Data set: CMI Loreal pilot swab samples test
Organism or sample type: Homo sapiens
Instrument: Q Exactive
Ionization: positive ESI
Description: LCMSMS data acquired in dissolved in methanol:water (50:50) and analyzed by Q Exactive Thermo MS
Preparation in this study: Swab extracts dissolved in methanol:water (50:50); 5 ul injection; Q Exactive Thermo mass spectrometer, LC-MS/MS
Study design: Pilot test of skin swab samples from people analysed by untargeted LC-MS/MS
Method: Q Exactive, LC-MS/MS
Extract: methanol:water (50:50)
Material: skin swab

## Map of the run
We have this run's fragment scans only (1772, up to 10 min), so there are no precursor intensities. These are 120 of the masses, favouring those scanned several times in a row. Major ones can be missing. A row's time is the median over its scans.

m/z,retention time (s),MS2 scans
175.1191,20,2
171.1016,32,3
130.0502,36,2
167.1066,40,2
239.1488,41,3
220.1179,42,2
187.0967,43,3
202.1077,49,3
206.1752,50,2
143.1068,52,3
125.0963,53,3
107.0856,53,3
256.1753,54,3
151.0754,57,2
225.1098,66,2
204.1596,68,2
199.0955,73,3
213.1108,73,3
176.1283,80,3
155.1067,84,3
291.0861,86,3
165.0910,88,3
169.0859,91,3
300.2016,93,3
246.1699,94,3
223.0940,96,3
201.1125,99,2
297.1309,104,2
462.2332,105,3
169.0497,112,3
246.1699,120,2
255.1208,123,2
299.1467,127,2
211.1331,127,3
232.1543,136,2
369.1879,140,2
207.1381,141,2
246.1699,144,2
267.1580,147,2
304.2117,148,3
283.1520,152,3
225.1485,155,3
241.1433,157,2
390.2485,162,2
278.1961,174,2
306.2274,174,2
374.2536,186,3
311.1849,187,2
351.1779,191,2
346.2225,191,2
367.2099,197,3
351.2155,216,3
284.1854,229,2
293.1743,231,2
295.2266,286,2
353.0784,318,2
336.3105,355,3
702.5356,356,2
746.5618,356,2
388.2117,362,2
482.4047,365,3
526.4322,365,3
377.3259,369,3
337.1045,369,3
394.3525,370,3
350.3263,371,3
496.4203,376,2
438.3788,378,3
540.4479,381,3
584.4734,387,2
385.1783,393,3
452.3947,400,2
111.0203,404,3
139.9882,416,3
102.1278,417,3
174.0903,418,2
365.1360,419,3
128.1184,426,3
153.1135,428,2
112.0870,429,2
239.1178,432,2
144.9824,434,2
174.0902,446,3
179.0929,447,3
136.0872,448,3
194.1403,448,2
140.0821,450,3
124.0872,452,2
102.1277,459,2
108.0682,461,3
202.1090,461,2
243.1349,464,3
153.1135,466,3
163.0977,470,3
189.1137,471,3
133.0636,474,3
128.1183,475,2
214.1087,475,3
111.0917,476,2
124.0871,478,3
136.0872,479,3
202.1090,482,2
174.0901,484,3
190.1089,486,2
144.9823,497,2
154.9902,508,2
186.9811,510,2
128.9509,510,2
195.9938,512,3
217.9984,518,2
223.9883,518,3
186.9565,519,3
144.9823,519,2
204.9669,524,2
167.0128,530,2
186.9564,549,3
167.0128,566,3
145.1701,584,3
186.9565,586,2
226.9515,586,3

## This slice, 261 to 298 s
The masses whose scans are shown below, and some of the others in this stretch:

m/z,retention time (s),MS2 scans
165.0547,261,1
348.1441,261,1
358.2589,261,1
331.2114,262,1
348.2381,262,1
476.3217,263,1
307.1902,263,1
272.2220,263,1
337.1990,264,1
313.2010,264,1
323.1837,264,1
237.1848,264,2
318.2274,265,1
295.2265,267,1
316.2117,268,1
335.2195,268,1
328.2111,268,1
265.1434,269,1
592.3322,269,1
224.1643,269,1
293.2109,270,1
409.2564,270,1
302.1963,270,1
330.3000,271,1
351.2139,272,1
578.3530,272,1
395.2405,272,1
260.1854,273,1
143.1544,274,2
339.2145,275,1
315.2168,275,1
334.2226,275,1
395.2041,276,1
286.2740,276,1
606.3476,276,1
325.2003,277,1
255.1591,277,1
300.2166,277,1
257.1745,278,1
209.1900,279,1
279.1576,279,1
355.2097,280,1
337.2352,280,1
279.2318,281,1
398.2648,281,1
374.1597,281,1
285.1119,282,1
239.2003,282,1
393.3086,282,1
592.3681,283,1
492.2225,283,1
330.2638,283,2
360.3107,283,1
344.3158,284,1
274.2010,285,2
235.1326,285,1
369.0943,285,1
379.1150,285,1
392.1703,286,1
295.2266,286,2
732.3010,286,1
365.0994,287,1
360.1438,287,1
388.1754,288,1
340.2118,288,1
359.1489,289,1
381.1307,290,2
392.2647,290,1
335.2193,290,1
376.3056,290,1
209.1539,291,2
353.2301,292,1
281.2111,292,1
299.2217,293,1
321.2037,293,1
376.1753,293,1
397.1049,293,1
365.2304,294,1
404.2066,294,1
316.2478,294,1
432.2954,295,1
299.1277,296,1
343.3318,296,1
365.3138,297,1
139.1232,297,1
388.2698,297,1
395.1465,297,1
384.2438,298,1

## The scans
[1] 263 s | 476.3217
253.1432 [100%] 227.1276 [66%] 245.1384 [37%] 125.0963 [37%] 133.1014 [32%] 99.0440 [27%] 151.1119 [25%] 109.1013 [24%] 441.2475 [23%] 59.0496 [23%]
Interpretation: Ion C24H46NO8+, likely [M+NH4]+ of C24H42O8; structure open.
Annotated peaks:
59.0496 C3H7O+
99.0440 C5H7O2+
109.1013 C8H13+
125.0963 C8H13O+
133.1014 C10H13+
151.1119 C10H15O+
227.1276 C12H19O4+
245.1384 C12H21O5+
253.1432 C14H21O4+

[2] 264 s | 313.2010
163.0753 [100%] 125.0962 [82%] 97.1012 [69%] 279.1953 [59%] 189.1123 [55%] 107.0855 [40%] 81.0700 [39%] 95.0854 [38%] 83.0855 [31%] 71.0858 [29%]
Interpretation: Tentative composition C17H29O5+.
Annotated peaks:
71.0858 C5H11+
81.0700 C6H9+
83.0855 C6H11+
95.0854 C7H11+
97.1012 C7H13+
107.0855 C8H11+
125.0962 C8H13O+
163.0753 C10H11O2+
189.1123 C9H17O4+

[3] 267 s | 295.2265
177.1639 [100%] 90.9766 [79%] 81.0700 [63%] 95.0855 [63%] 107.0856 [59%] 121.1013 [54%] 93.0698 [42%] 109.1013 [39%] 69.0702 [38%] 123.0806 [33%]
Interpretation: Ion formula C18H31O3+; adduct and structure open.
Annotated peaks:
69.0702 C5H9+
81.0700 C6H9+
93.0698 C7H9+
95.0855 C7H11+
107.0856 C8H11+
109.1013 C8H13+
121.1013 C9H13+
123.0806 C8H11O+
177.1639 C13H21+

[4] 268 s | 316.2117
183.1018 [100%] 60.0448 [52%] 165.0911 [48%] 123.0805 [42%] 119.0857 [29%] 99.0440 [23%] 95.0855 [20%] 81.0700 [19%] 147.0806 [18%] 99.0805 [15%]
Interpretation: Ion formula C16H30NO5+; adduct and structure open.
Annotated peaks:
81.0700 C6H9+
95.0855 C7H11+
99.0440 C5H7O2+
99.0805 C6H11O+
119.0857 C9H11+
123.0805 C8H11O+
147.0806 C10H11O+
165.0911 C10H13O2+
183.1018 C10H15O3+

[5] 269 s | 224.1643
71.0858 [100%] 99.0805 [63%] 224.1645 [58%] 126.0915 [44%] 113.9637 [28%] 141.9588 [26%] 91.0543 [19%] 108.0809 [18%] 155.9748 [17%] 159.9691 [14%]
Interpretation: Ion C13H22NO2+, likely [M+H]+ of C13H21NO2; structure open.
Annotated peaks:
71.0858 C5H11+
91.0543 C7H7+
99.0805 C6H11O+
108.0809 C7H10N+
126.0915 C7H12NO+ loss of C6H10O
224.1645 C13H22NO2+ (precursor)

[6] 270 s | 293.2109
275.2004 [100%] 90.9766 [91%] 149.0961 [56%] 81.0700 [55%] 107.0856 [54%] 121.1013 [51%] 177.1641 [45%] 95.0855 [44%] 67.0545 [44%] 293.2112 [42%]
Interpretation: Ion formula C18H29O3+; adduct and structure open. Likely class: Fatty Acyls.
Annotated peaks:
67.0545 C5H7+
81.0700 C6H9+
95.0855 C7H11+
107.0856 C8H11+
121.1013 C9H13+
149.0961 C10H13O+
177.1641 C13H21+
275.2004 C18H27O2+ loss of H2O
293.2112 C18H29O3+ (precursor)

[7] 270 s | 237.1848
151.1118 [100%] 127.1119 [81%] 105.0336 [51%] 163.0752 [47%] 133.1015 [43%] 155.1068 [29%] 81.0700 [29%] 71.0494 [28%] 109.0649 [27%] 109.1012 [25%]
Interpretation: Ion C15H25O2+, likely [M+H]+ of C15H24O2; structure open.
Annotated peaks:
71.0494 C4H7O+
81.0700 C6H9+
105.0336 C7H5O+
109.0649 C7H9O+
109.1012 C8H13+
127.1119 C8H15O+
133.1015 C10H13+
151.1118 C10H15O+ loss of C5H10O
155.1068 C9H15O2+ loss of C6H10

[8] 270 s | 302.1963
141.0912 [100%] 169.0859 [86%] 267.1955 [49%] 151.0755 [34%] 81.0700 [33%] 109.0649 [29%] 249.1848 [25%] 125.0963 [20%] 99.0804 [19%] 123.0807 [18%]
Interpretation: Ion C15H28NO5+, likely [M+NH4]+ of C15H24O5; structure open.
Annotated peaks:
81.0700 C6H9+
99.0804 C6H11O+
109.0649 C7H9O+
123.0807 C8H11O+
125.0963 C8H13O+
141.0912 C8H13O2+
151.0755 C9H11O2+
169.0859 C9H13O3+

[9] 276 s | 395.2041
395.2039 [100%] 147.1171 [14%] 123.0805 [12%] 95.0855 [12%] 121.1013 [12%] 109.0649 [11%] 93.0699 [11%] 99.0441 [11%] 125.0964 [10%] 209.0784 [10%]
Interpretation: Tentative composition C19H32NaO7+. Another ion of the same compound would help confirm this.
Annotated peaks:
93.0699 C7H9+
95.0855 C7H11+
99.0441 C5H7O2+
109.0649 C7H9O+
121.1013 C9H13+
123.0805 C8H11O+
125.0964 C8H13O+
147.1171 C11H15+
209.0784 C9H14NaO4+
395.2039 C19H32NaO7+ (precursor)

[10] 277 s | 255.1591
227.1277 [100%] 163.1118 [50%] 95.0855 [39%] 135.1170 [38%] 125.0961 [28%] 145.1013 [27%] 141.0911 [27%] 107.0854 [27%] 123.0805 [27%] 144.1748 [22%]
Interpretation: Ion C14H23O4+, likely [M+H]+ of C14H22O4; structure open.
Annotated peaks:
95.0855 C7H11+
107.0854 C8H11+
123.0805 C8H11O+
125.0961 C8H13O+
135.1170 C10H15+
141.0911 C8H13O2+
145.1013 C11H13+
163.1118 C11H15O+ loss of C3H8O3
227.1277 C12H19O4+ loss of C2H4

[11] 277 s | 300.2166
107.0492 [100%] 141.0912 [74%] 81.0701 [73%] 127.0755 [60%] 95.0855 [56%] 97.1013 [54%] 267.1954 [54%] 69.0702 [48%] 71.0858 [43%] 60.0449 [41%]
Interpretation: Tentative composition C16H30NO4+.
Annotated peaks:
60.0449 C2H6NO+
69.0702 C5H9+
71.0858 C5H11+
81.0701 C6H9+
95.0855 C7H11+
97.1013 C7H13+
107.0492 C7H7O+
127.0755 C7H11O2+
141.0912 C8H13O2+

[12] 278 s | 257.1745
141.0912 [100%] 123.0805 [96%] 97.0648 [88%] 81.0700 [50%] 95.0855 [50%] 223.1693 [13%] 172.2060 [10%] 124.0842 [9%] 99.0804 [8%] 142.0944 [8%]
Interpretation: Ion formula C14H25O4+; adduct and structure open.
Annotated peaks:
81.0700 C6H9+
95.0855 C7H11+
97.0648 C6H9O+
99.0804 C6H11O+
123.0805 C8H11O+
141.0912 C8H13O2+

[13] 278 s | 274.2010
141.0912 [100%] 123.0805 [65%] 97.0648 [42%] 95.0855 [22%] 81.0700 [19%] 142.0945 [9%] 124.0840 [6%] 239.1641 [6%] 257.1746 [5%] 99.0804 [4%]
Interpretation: Ion formula C14H28NO4+; adduct and structure open.
Annotated peaks:
81.0700 C6H9+
95.0855 C7H11+
97.0648 C6H9O+
99.0804 C6H11O+
123.0805 C8H11O+
141.0912 C8H13O2+
239.1641 C14H23O3+ loss of H2O + NH3
257.1746 C14H25O4+ loss of NH3

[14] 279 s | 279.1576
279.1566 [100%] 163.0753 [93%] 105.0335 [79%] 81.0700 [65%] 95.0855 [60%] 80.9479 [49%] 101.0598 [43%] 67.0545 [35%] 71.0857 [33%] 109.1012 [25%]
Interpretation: Tentative composition C14H24NaO4+. Another ion of the same compound would help confirm this.
Annotated peaks:
67.0545 C5H7+
71.0857 C5H11+
81.0700 C6H9+
95.0855 C7H11+
101.0598 C5H9O2+
105.0335 C7H5O+
109.1012 C8H13+
279.1566 C14H24NaO4+ (precursor)

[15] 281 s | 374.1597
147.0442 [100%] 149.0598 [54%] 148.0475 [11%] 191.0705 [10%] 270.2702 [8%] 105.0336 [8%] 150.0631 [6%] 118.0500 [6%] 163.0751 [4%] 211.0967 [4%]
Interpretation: Ion C20H24NO6+, likely [M+NH4]+ of C20H20O6; structure open.
Annotated peaks:
105.0336 C7H5O+
147.0442 C9H7O2+
149.0598 C9H9O2+
163.0751 C10H11O2+
191.0705 C11H11O3+
211.0967 C11H15O4+

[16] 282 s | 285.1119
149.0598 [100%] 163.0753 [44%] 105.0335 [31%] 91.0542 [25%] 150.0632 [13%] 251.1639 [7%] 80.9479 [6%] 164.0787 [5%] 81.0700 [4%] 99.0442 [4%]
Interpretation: Ion C17H17O4+, likely [M+H]+ of C17H16O4; structure open.
Annotated peaks:
91.0542 C7H7+
105.0335 C7H5O+
149.0598 C9H9O2+
163.0753 C10H11O2+
Chance of each structure for C17H16O4 [M+H]+:
0.49 2-(2-phenylacetyl)oxyethyl benzoate, O=C(Cc1ccccc1)OCCOC(=O)c1ccccc1
0.51 not listed

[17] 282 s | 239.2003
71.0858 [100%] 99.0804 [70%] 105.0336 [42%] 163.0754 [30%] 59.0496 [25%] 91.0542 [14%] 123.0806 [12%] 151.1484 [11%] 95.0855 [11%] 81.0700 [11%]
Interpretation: Ion formula C15H27O2+; adduct and structure open.
Annotated peaks:
59.0496 C3H7O+
71.0858 C5H11+
81.0700 C6H9+
91.0542 C7H7+
95.0855 C7H11+
99.0804 C6H11O+
123.0806 C8H11O+
151.1484 C11H19+ loss of C4H8O2

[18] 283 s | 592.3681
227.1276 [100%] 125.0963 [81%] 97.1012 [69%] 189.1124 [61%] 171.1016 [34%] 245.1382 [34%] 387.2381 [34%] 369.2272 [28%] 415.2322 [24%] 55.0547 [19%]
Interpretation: Ion C29H54NO11+, likely [M+NH4]+ of C29H50O11; structure open.
Annotated peaks:
55.0547 C4H7+
97.1012 C7H13+
125.0963 C8H13O+
171.1016 C9H15O3+
189.1124 C9H17O4+
227.1276 C12H19O4+
245.1382 C12H21O5+
369.2272 C20H33O6+
387.2381 C20H35O7+
415.2322 C21H35O8+

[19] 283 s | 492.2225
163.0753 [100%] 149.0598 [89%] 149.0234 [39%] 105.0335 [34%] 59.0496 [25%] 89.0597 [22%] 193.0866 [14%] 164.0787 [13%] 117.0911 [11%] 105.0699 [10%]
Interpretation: Ion C25H34NO9+, likely [M+NH4]+ of C25H30O9; structure open. Likely class: Benzene and substituted derivatives.
Annotated peaks:
59.0496 C3H7O+
89.0597 C4H9O2+
105.0335 C7H5O+
105.0699 C8H9+
117.0911 C6H13O2+
149.0234 C8H5O3+
149.0598 C9H9O2+
163.0753 C10H11O2+
193.0866 C11H13O3+

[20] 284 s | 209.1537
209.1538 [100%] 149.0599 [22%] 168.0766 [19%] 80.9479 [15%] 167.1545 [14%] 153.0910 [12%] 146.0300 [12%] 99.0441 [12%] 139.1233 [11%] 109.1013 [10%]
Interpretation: Mass differences fit C4H8 to 153.0910. Small ions: 167.1545 C10H19N2+, 153.0910 C9H13O2+, 139.1233 C8H15N2+, 109.1013 C8H13+, 99.0441 C5H7O2+.

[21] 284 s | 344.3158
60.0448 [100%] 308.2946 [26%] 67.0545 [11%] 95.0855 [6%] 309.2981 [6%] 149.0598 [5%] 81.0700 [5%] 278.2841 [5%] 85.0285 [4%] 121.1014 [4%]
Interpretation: Ion C20H42NO3+, likely [M+H]+ of C20H41NO3; structure open.
Annotated peaks:
60.0448 C2H6NO+
67.0545 C5H7+
81.0700 C6H9+
85.0285 C4H5O2+
95.0855 C7H11+
278.2841 C19H36N+
308.2946 C20H38NO+ loss of 2 H2O

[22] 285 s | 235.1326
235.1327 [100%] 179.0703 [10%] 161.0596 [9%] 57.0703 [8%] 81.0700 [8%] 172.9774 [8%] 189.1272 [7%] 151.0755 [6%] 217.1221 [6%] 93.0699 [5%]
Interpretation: Ion formula C14H19O3+; adduct and structure open.
Annotated peaks:
57.0703 C4H9+
81.0700 C6H9+
93.0699 C7H9+
151.0755 C9H11O2+ loss of C5H8O
161.0596 C10H9O2+ loss of C4H10O
179.0703 C10H11O3+ loss of C4H8
189.1272 C13H17O+ loss of CH2O2
217.1221 C14H17O2+ loss of H2O
235.1327 C14H19O3+ (precursor)

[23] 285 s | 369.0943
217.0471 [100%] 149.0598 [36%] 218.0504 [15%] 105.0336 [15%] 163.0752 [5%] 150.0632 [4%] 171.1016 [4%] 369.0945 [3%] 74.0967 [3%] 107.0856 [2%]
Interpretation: Ion C18H18NaO7+, likely [M+Na]+ of C18H18O7; structure open. Another ion of the same compound would help confirm this.
Annotated peaks:
105.0336 C7H5O+
149.0598 C9H9O2+
163.0752 C10H11O2+
217.0471 C10H10NaO4+
369.0945 C18H18NaO7+ (precursor)

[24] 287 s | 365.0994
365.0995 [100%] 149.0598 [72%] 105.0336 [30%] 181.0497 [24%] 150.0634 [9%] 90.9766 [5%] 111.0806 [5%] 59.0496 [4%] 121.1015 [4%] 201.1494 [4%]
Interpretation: Tentative composition C19H18NaO6+.
Annotated peaks:
59.0496 C3H7O+
105.0336 C7H5O+
111.0806 C7H11O+
121.1015 C9H13+
149.0598 C9H9O2+
181.0497 C9H9O4+
365.0995 C19H18NaO6+ (precursor)
Chance of each structure for C19H18O6 [M+Na]+:
0.17 2-[2-(2-oxo-2-phenylacetyl)oxyethoxy]ethyl benzoate, O=C(OCCOCCOC(=O)c1ccccc1)C(=O)c1ccccc1
0.83 not listed

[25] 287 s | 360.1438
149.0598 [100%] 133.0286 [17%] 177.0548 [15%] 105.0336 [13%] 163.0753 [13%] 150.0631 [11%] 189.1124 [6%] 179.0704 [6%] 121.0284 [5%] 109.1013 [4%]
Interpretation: Ion C19H22NO6+, likely [M+NH4]+ of C19H18O6; structure open. Likely class: Benzene and substituted derivatives.
Annotated peaks:
105.0336 C7H5O+
121.0284 C7H5O2+
133.0286 C8H5O2+
149.0598 C9H9O2+
163.0753 C10H11O2+
177.0548 C10H9O3+
179.0704 C10H11O3+
189.1124 C9H17O4+
Chance of each structure for C19H18O6 [M+NH4]+:
0.10 2-[2-(2-oxo-2-phenylacetyl)oxyethoxy]ethyl benzoate, O=C(OCCOCCOC(=O)c1ccccc1)C(=O)c1ccccc1
0.04 O=Cc1ccc(C(=O)OCCOCCOC(=O)c2ccccc2)cc1 (in silico)
0.86 not listed

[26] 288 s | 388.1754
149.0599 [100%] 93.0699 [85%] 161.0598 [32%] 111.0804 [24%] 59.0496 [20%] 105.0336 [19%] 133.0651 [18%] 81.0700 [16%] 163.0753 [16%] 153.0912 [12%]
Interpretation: Ion C21H26NO6+, likely [M+NH4]+ of C21H22O6; structure open.
Annotated peaks:
59.0496 C3H7O+
81.0700 C6H9+
93.0699 C7H9+
105.0336 C7H5O+
111.0804 C7H11O+
133.0651 C9H9O+
149.0599 C9H9O2+
153.0912 C9H13O2+
161.0598 C10H9O2+
163.0753 C10H11O2+

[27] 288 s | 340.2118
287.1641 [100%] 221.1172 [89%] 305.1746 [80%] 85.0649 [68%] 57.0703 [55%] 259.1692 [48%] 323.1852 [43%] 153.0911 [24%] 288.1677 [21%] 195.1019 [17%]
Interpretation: Ion C18H30NO5+, likely [M+NH4]+ of C18H26O5; structure open.
Annotated peaks:
57.0703 C4H9+
85.0649 C5H9O+
153.0911 C9H13O2+
195.1019 C11H15O3+
221.1172 C13H17O3+
259.1692 C17H23O2+
287.1641 C18H23O3+ loss of 2 H2O + NH3
305.1746 C18H25O4+ loss of H2O + NH3
323.1852 C18H27O5+ loss of NH3

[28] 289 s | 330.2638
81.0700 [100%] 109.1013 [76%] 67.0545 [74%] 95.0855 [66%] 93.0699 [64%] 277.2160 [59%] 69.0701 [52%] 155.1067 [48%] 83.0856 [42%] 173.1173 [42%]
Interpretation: Ion formula C18H36NO4+; adduct and structure open.
Annotated peaks:
67.0545 C5H7+
69.0701 C5H9+
81.0700 C6H9+
83.0856 C6H11+
93.0699 C7H9+
95.0855 C7H11+
109.1013 C8H13+
155.1067 C9H15O2+
173.1173 C9H17O3+
277.2160 C18H29O2+ loss of 2 H2O + NH3

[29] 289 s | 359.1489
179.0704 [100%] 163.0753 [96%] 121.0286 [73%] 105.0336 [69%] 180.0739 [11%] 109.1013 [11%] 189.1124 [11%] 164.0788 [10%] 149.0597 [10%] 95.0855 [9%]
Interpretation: Ion C20H23O6+, likely [M+H]+ of C20H22O6; structure open. Likely class: Benzene and substituted derivatives.
Annotated peaks:
95.0855 C7H11+
105.0336 C7H5O+
109.1013 C8H13+
121.0286 C7H5O2+
149.0597 C9H9O2+
163.0753 C10H11O2+
179.0704 C10H11O3+
189.1124 C9H17O4+

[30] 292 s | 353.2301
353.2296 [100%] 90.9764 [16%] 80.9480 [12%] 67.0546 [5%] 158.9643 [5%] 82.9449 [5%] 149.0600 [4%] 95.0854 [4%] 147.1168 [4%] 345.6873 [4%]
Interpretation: Tentative composition C18H34NaO5+. Another ion of the same compound would help confirm this.

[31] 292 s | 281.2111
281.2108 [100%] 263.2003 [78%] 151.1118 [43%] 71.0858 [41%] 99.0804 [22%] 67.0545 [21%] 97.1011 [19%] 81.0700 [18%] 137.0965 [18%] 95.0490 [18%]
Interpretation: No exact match. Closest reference: FA 18:3;O ([M+H]+ 295.2268), shifted by -14.0157 (-CH2). Formula C17H28O3, [M+H]+. The formula is firmer than the structure.
Annotated peaks:
67.0545 C5H7+
71.0858 C5H11+
81.0700 C6H9+
95.0490 C6H7O+
97.1011 C7H13+
99.0804 C6H11O+
137.0965 C9H13O+
151.1118 C10H15O+
263.2003 C17H27O2+ loss of H2O
281.2108 C17H29O3+ (precursor)

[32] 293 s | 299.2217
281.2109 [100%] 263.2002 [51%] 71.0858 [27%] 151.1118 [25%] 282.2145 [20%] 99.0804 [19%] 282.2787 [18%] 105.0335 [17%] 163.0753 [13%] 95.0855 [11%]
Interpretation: Ion C17H31O4+, likely [M+H]+ of C17H30O4; structure open.
Annotated peaks:
71.0858 C5H11+
95.0855 C7H11+
99.0804 C6H11O+
105.0335 C7H5O+
151.1118 C10H15O+
163.0753 C10H11O2+
263.2002 C17H27O2+ loss of 2 H2O
281.2109 C17H29O3+ loss of H2O

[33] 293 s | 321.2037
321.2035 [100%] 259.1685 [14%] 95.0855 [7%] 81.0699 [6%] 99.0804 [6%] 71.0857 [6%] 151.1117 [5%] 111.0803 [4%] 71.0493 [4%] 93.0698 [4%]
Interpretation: Elutes with scan 32, and the two masses fit one molecule, C17H30O4, as [M+H]+ there and [M+Na]+ here. So this ion is probably C17H30NaO4+.
Annotated peaks:
71.0493 C4H7O+
71.0857 C5H11+
81.0699 C6H9+
93.0698 C7H9+
95.0855 C7H11+
99.0804 C6H11O+
111.0803 C7H11O+
151.1117 C10H15O+
321.2035 C17H30NaO4+ (precursor)

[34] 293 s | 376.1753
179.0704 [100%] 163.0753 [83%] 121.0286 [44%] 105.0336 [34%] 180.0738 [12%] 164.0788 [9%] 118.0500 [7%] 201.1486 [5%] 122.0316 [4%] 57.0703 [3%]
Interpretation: Appears at about the same time as scan 29, and together they fit one molecule, C20H22O6, as [M+H]+ there and [M+NH4]+ here. So this ion is probably C20H26NO6+.
Annotated peaks:
105.0336 C7H5O+
121.0286 C7H5O2+
163.0753 C10H11O2+
179.0704 C10H11O3+
201.1486 C11H21O3+

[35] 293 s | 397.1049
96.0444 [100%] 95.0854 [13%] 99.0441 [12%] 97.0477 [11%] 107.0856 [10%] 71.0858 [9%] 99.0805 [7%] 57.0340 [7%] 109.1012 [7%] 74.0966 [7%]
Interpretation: Elutes with scan 29, and together they fit one molecule, C20H22O6, as [M+H]+ there and [M+K]+ here. The ion is then C20H22KO6+.

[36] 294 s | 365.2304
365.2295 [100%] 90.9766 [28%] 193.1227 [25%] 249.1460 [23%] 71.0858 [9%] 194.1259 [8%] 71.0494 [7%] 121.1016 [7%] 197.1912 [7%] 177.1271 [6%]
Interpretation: Small ions: 121.1016 C9H13+, 71.0858 C5H11+, 71.0494 C4H7O+.

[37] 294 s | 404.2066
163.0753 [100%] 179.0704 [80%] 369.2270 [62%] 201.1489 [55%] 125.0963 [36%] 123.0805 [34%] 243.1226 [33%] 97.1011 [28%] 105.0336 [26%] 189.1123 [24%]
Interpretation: Ion formula C22H30NO6+; adduct and structure open. A better scan would help confirm this.
Annotated peaks:
97.1011 C7H13+
105.0336 C7H5O+
123.0805 C8H11O+
125.0963 C8H13O+
163.0753 C10H11O2+
179.0704 C10H11O3+
189.1123 C9H17O4+
201.1489 C11H21O3+
243.1226 C12H19O5+

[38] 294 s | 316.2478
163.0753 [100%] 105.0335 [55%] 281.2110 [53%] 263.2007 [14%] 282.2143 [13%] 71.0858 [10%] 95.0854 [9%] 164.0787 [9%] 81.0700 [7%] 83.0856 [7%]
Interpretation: Elutes with scan 32, and together they fit one molecule, C17H30O4, as [M+H]+ there and [M+NH4]+ here. The ion is then C17H34NO4+.
Annotated peaks:
71.0858 C5H11+
81.0700 C6H9+
83.0856 C6H11+
95.0854 C7H11+
105.0335 C7H5O+
163.0753 C10H11O2+
263.2007 C17H27O2+ loss of 2 H2O + NH3
281.2110 C17H29O3+ loss of H2O + NH3

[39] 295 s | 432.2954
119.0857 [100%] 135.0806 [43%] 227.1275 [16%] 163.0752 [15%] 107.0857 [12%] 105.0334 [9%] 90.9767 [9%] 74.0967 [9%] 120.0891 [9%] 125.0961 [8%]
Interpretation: Tentative composition C22H42NO7+.
Annotated peaks:
105.0334 C7H5O+
107.0857 C8H11+
119.0857 C9H11+
125.0961 C8H13O+
135.0806 C9H11O+
163.0752 C10H11O2+
227.1275 C12H19O4+

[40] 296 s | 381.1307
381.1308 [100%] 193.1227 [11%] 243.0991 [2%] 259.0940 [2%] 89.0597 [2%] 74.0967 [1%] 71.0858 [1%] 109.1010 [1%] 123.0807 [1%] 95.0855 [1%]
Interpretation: Comes out with scan 29, and together they fit one molecule, C20H22O6, as [M+H]+ there and [M+Na]+ here. The ion is then C20H22NaO6+.
Annotated peaks:
71.0858 C5H11+
89.0597 C4H9O2+
95.0855 C7H11+
109.1010 C8H13+
123.0807 C8H11O+
193.1227 C12H17O2+
243.0991 C13H16NaO3+
259.0940 C13H16NaO4+
381.1308 C20H22NaO6+ (precursor)

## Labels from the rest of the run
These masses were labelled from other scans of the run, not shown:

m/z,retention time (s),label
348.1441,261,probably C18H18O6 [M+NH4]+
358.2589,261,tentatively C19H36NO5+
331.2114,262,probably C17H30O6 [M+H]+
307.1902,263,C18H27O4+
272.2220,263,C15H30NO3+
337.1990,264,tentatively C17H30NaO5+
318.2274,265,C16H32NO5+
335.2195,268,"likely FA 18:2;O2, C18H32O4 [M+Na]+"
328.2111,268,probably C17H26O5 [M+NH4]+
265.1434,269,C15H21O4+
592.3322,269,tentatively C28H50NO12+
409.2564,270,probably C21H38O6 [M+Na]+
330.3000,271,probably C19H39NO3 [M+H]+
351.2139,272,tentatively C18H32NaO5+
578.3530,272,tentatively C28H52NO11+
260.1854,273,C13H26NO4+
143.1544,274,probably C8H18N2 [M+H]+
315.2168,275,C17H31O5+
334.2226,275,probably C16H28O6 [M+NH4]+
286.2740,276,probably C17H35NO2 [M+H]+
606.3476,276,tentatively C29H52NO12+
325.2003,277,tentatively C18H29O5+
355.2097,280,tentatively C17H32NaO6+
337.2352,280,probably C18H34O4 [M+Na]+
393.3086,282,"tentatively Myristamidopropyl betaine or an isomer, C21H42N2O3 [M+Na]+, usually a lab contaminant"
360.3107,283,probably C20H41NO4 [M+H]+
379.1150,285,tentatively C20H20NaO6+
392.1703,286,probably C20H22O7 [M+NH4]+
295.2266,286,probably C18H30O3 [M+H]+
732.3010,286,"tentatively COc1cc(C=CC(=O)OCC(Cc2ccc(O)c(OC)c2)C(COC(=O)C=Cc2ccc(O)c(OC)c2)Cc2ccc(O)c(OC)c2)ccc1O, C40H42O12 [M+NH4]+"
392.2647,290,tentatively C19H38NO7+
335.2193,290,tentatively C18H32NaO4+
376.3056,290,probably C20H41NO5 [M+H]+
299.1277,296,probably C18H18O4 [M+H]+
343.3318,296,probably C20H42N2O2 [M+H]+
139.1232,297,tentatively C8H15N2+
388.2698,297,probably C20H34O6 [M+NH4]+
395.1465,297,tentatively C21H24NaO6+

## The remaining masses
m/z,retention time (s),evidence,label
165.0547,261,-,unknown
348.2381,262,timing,probably [M+NH4]+ of the molecule that gives 331.2114 (C17H30O6)
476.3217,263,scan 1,probably C24H42O8 [M+NH4]+
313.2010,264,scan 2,tentatively C17H29O5+
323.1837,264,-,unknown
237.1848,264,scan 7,probably C15H24O2 [M+H]+
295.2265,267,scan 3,C18H31O3+
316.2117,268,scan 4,C16H30NO5+
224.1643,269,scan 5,probably C13H21NO2 [M+H]+
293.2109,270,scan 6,C18H29O3+
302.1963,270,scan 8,probably C15H24O5 [M+NH4]+
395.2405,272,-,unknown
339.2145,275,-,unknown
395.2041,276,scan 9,tentatively C19H32NaO7+
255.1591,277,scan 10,probably C14H22O4 [M+H]+
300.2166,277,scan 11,tentatively C16H30NO4+
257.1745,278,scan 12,C14H25O4+
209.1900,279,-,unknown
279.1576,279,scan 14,tentatively C14H24NaO4+
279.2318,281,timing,probably [M+H-2H2O]+ of the molecule that gives 337.2352 (C18H34O4)
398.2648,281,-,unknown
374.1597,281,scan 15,probably C20H20O6 [M+NH4]+
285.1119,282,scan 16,probably C17H16O4 [M+H]+
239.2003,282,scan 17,C15H27O2+
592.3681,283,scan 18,probably C29H50O11 [M+NH4]+
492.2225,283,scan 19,probably C25H30O9 [M+NH4]+
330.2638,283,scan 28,C18H36NO4+
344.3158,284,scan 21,probably C20H41NO3 [M+H]+
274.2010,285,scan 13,C14H28NO4+
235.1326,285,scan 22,C14H19O3+
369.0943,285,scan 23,probably C18H18O7 [M+Na]+
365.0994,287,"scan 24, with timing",probably [M+Na]+ of the molecule that gives 360.1438 (C19H18O6)
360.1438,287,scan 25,probably C19H18O6 [M+NH4]+
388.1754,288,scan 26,probably C21H22O6 [M+NH4]+
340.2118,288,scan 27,probably C18H26O5 [M+NH4]+
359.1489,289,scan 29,probably C20H22O6 [M+H]+
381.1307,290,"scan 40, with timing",probably [M+Na]+ of the molecule that gives 359.1489 (C20H22O6)
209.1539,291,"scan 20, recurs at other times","unknown (perhaps background, or a peak's tail)"
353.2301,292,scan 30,tentatively C18H34NaO5+
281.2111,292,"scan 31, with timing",probably [M+H-H2O]+ of the molecule that gives 299.2217 (C17H30O4)
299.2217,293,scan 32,probably C17H30O4 [M+H]+
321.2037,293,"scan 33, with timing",probably [M+Na]+ of the molecule that gives 299.2217 (C17H30O4)
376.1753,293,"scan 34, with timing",probably [M+NH4]+ of the molecule that gives 359.1489 (C20H22O6)
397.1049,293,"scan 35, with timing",probably [M+K]+ of the molecule that gives 359.1489 (C20H22O6)
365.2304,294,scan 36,unknown
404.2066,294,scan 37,probably C22H30NO6+
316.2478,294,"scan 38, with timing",probably [M+NH4]+ of the molecule that gives 299.2217 (C17H30O4)
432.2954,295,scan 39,tentatively C22H42NO7+
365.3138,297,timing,probably [M+Na]+ of the molecule that gives 343.3318 (C20H42N2O2)
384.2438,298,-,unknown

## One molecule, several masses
- At 262 s, 2 masses probably come from one molecule, C17H30O6: 331.2114 [M+H]+ and 348.2381 [M+NH4]+.
- At 280 s, 2 masses probably come from one molecule, C18H34O4: 337.2352 [M+Na]+ and 279.2318 [M+H-2H2O]+.
- At 287 s, 2 masses probably come from one molecule, C19H18O6: 360.1438 [M+NH4]+ and 365.0994 [M+Na]+.
- At 289 s, 4 masses probably come from one molecule, C20H22O6: 359.1489 [M+H]+, 381.1307 [M+Na]+, 376.1753 [M+NH4]+ and 397.1049 [M+K]+.
- At 293 s, 4 masses probably come from one molecule, C17H30O4: 299.2217 [M+H]+, 321.2037 [M+Na]+, 316.2478 [M+NH4]+ and 281.2111 [M+H-H2O]+.
- At 296 s, 2 masses probably come from one molecule, C20H42N2O2: 343.3318 [M+H]+ and 365.3138 [M+Na]+.